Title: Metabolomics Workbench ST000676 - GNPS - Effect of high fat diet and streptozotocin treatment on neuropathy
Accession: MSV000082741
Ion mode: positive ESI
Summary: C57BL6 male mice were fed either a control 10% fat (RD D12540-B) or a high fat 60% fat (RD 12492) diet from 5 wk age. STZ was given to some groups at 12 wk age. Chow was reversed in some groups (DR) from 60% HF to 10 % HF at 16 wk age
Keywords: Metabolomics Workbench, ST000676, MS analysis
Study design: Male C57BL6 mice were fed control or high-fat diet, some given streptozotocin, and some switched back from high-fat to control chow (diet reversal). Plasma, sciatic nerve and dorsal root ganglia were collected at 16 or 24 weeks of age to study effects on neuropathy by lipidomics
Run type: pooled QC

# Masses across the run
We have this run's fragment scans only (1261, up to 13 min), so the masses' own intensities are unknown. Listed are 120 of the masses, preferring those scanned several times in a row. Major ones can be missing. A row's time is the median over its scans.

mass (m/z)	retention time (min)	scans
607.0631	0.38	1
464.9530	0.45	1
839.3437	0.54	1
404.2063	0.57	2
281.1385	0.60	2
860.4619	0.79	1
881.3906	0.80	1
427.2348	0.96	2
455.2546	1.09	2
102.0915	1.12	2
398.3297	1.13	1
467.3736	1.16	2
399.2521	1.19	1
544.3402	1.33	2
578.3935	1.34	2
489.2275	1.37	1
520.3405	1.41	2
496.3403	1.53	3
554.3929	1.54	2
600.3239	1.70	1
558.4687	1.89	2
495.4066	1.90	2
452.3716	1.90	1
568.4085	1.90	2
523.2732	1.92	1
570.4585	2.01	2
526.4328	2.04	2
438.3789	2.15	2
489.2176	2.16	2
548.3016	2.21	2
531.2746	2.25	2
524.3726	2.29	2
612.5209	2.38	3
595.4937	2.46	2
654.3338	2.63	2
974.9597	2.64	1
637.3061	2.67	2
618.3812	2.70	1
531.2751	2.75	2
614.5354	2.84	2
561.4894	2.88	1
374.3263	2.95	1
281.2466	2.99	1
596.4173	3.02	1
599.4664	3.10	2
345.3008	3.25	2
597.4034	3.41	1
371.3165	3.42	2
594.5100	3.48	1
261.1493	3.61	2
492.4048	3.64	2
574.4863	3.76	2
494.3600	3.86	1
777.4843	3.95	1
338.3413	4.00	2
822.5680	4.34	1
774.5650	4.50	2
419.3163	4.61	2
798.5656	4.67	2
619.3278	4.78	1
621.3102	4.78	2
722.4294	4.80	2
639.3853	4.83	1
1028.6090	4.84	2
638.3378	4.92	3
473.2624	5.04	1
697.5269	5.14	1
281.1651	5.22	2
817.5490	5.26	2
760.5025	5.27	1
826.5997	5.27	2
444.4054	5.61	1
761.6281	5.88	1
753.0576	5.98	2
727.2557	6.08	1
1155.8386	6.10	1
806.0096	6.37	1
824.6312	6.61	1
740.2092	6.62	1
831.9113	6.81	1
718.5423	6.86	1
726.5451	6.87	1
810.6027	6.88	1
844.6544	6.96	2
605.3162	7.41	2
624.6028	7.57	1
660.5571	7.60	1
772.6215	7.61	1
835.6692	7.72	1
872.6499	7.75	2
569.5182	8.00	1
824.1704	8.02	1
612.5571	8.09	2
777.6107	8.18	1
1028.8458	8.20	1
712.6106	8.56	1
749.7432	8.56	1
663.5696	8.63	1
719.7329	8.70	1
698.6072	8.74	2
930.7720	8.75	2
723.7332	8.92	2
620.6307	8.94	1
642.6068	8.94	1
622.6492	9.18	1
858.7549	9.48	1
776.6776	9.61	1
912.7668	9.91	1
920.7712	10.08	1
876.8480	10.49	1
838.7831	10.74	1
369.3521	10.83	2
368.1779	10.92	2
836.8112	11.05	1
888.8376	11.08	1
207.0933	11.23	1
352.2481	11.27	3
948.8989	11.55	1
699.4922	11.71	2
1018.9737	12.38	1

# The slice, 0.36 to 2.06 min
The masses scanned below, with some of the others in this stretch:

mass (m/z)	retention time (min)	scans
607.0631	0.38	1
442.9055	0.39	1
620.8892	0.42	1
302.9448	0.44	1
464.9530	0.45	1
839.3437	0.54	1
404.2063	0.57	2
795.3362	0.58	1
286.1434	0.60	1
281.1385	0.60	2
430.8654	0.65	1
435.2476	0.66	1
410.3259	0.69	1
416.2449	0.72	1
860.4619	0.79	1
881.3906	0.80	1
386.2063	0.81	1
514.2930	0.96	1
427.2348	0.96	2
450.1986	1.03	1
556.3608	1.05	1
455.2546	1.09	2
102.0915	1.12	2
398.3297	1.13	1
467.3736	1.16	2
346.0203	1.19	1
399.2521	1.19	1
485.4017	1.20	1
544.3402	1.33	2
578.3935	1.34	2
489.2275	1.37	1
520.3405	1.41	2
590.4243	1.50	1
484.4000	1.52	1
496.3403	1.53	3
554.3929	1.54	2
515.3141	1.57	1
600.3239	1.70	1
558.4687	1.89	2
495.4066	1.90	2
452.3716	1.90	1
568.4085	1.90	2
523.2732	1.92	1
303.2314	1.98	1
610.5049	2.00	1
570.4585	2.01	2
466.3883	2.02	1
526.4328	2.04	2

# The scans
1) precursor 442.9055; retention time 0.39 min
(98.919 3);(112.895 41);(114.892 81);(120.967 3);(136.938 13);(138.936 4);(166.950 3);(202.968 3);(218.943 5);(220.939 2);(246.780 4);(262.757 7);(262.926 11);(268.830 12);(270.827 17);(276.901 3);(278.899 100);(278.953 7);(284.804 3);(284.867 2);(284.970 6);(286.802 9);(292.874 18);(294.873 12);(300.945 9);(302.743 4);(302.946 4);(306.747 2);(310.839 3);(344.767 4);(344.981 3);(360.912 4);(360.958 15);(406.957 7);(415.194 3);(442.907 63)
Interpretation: Reads as inorganic or metal-containing ion.

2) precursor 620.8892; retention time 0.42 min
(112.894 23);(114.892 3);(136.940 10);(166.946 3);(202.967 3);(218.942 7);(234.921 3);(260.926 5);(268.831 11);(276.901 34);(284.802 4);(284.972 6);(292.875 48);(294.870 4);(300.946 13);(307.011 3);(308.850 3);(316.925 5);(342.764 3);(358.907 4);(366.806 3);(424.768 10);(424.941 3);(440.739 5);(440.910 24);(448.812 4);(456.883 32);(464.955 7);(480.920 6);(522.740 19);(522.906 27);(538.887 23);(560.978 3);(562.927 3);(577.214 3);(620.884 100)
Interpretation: Reads as inorganic or metal-containing ion.

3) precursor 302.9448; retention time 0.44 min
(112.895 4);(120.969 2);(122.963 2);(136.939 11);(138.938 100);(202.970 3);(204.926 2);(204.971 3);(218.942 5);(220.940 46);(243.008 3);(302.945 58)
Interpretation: Reads as inorganic or metal-containing ion.

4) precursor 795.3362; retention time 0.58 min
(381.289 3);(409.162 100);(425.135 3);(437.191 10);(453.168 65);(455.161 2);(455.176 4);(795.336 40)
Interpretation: Composition C44H52NaO12+; not identified further.
Peaks: 409.162: C22H26NaO6+; 795.336: C44H52NaO12+ precursor

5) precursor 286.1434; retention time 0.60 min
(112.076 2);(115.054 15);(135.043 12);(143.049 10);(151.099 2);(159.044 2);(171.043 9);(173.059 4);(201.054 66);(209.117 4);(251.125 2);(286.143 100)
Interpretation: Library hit: Piperine; C17H19NO3; [M+H]+; O=C(C=CC=Cc1ccc2c(c1)OCO2)N1CCCCC1.
Peaks: 115.054: C9H7+; 143.049: C10H7O+; 159.044: C10H7O2+; 201.054: C12H9O3+; 286.143: C17H20NO3+ precursor

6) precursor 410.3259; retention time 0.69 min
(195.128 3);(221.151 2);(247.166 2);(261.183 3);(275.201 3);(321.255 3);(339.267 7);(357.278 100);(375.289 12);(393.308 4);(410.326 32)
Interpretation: Ion formula probably C24H44NO4+. This spectrum alone may not be enough to confirm it.
Peaks: 339.267: C24H35O+; 357.278: C24H37O2+; 375.289: C24H39O3+; 410.326: C24H44NO4+ precursor

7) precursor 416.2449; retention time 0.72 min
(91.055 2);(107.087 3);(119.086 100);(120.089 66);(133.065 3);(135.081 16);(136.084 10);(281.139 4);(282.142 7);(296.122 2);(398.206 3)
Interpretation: Small ions: 135.081 C9H11O+, 119.086 C9H11+. Formula: undetermined. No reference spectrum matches.

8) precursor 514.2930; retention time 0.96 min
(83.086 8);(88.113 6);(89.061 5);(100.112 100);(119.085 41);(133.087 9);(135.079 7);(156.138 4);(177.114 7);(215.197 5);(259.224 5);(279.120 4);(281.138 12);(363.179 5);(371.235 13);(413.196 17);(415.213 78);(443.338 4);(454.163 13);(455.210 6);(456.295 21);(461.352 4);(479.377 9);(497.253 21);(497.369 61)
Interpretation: Small ions: 133.087 C6H13O3+, 119.085 C9H11+, 100.112 C6H14N+, 88.113 C5H14N+, 83.086 C6H11+. Formula: undetermined. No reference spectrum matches.

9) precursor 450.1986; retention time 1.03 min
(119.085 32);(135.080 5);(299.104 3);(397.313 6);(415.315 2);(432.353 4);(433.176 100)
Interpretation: Small ions: 119.085 C9H11+. Candidate ion formulas, none certain: C23H27F3N3O3+, score 0.20; C23H29N3NaO5+, score 0.15. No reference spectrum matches.

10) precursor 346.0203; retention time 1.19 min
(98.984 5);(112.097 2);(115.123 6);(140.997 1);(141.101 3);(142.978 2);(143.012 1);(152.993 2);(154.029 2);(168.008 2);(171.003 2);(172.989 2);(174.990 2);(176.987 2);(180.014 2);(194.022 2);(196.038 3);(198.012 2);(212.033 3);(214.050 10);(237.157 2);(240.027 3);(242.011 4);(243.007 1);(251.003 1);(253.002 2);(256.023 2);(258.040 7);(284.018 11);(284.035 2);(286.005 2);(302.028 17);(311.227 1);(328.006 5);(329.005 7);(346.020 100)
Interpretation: Reads as metal adduct ion.

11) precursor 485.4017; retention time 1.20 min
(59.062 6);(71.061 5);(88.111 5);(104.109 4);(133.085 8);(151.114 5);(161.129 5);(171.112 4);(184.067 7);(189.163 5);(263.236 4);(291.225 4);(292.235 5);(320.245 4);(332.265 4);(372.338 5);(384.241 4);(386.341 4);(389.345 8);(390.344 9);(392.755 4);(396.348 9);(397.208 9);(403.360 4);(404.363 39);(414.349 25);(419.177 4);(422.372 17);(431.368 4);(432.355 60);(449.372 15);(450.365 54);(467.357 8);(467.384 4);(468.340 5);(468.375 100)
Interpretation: Precursor loses NH3 to 468.375, H2O + NH3 to 450.365. Small ions: 71.061 C3H7N2+. Formula: undetermined. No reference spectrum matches.

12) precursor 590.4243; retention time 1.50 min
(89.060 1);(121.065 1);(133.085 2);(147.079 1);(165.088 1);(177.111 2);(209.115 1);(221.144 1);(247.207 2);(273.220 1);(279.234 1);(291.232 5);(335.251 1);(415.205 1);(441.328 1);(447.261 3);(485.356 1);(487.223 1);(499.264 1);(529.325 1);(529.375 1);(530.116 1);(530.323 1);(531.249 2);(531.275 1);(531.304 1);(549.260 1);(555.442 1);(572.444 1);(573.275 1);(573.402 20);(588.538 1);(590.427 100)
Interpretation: Tentatively CCCCCCCCCc1ccc(OCCOCCOCCOCCOCCOCCOCCOCCO)cc1 or a related isomer (C31H56O9, [M+NH4]+). Class: Phenol ethers.
Chance of each structure for C31H56O9 [M+NH4]+: CCCCCCCCCc1ccc(OCCOCCOCCOCCOCCOCCOCCOCCO)cc1: 0.43; CCCCCCC(C)(C)c1ccc(OCCOCCOCCOCCOCCOCCOCCOCCO)cc1: 0.11; CCCCC(CCCC)c1ccc(OCCOCCOCCOCCOCCOCCOCCOCCO)cc1: 0.04; CCC(C)CCC(CC)c1ccc(OCCOCCOCCOCCOCCOCCOCCOCCO)cc1: 0.04; other: 0.38
Peaks: 247.207: C17H27O+; 291.232: C19H31O2+; 447.261: C22H39O9+; 529.375: C29H53O8+; 573.402: C31H57O9+; 590.427: C31H60NO9+ precursor

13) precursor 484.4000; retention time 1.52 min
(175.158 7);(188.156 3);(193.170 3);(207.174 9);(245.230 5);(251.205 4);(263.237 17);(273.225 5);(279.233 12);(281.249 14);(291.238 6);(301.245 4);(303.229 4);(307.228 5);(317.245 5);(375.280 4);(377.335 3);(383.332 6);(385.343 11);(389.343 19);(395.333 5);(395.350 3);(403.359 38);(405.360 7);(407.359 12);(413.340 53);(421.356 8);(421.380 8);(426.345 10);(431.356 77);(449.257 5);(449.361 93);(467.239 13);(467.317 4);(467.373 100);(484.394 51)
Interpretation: Precursor loses NH3 to 467.373, H2O + NH3 to 449.361. Formula: undetermined. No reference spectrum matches.

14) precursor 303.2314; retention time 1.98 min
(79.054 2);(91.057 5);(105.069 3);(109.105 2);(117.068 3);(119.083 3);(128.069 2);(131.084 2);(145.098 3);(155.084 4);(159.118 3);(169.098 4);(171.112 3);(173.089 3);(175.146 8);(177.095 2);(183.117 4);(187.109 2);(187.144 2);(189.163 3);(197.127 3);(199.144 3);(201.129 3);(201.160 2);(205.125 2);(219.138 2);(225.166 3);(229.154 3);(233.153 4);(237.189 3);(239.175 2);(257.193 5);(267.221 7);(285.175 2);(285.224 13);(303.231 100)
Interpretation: Composition C20H31O2+; not identified further.

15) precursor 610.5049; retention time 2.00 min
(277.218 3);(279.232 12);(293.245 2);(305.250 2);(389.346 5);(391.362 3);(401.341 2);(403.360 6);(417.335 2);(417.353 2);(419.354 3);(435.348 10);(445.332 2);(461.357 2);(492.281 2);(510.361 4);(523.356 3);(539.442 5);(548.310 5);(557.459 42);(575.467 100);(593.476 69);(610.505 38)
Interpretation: C36H68NO6+; most likely C36H64O6 as [M+NH4]+. No structure assigned.
Peaks: 279.232: C18H31O2+; 435.348: C27H47O4+; 557.459: C36H61O4+; 575.467: C36H63O5+; 593.476: C36H65O6+; 610.505: C36H68NO6+ precursor

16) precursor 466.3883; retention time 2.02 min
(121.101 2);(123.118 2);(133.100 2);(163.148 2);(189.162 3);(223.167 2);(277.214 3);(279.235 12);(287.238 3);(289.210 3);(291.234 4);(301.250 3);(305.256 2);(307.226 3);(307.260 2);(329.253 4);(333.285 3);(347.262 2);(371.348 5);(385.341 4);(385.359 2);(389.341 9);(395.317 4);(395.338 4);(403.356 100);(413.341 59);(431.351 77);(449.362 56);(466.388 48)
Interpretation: Composition C28H52NO4+; not identified further.
Peaks: 389.341: C26H45O2+; 403.356: C27H47O2+; 413.341: C28H45O2+; 431.351: C28H47O3+; 449.362: C28H49O4+; 466.388: C28H52NO4+ precursor

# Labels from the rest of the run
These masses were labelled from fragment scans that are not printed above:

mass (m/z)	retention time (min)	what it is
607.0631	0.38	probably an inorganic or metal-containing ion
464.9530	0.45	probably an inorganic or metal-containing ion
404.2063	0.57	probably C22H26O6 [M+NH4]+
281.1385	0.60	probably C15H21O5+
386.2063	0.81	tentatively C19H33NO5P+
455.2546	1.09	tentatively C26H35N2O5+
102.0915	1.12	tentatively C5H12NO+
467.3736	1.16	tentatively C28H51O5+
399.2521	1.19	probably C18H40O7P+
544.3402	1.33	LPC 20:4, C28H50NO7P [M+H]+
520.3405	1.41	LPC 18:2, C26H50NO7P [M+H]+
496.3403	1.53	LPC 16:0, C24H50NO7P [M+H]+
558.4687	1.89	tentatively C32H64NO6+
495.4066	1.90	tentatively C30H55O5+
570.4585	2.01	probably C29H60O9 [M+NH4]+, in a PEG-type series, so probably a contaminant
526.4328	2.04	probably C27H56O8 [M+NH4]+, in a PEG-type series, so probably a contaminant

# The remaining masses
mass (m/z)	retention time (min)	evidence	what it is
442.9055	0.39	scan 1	probably an inorganic or metal-containing ion
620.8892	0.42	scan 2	probably an inorganic or metal-containing ion
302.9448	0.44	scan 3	probably an inorganic or metal-containing ion
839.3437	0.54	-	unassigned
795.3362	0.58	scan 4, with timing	probably [2M+Na]+ of the molecule that gives 404.2063 (C22H26O6)
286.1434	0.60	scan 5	putatively Piperine, C17H19NO3 [M+H]+
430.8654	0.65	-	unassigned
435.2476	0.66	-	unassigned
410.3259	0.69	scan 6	tentatively C24H44NO4+
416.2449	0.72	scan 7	unassigned
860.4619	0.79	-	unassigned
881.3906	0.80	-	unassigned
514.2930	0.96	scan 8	unassigned
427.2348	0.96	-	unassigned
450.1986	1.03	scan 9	unassigned
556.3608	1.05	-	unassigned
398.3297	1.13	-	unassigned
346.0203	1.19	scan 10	probably a metal adduct ion
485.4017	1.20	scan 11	unassigned
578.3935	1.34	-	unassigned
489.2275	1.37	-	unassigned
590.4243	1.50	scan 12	tentatively CCCCCCCCCc1ccc(OCCOCCOCCOCCOCCOCCOCCOCCO)cc1 or an isomer, C31H56O9 [M+NH4]+, usually a lab contaminant
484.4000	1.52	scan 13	unassigned
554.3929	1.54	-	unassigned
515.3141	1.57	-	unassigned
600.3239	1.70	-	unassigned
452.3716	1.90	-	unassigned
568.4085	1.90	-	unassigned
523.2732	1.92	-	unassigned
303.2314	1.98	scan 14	probably C20H31O2+
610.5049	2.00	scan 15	probably C36H64O6 [M+NH4]+
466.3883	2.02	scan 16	C28H52NO4+

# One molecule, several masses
- At 0.57 min, 2 masses probably come from one molecule, C22H26O6: 404.2063 [M+NH4]+ and 795.3362 [2M+Na]+.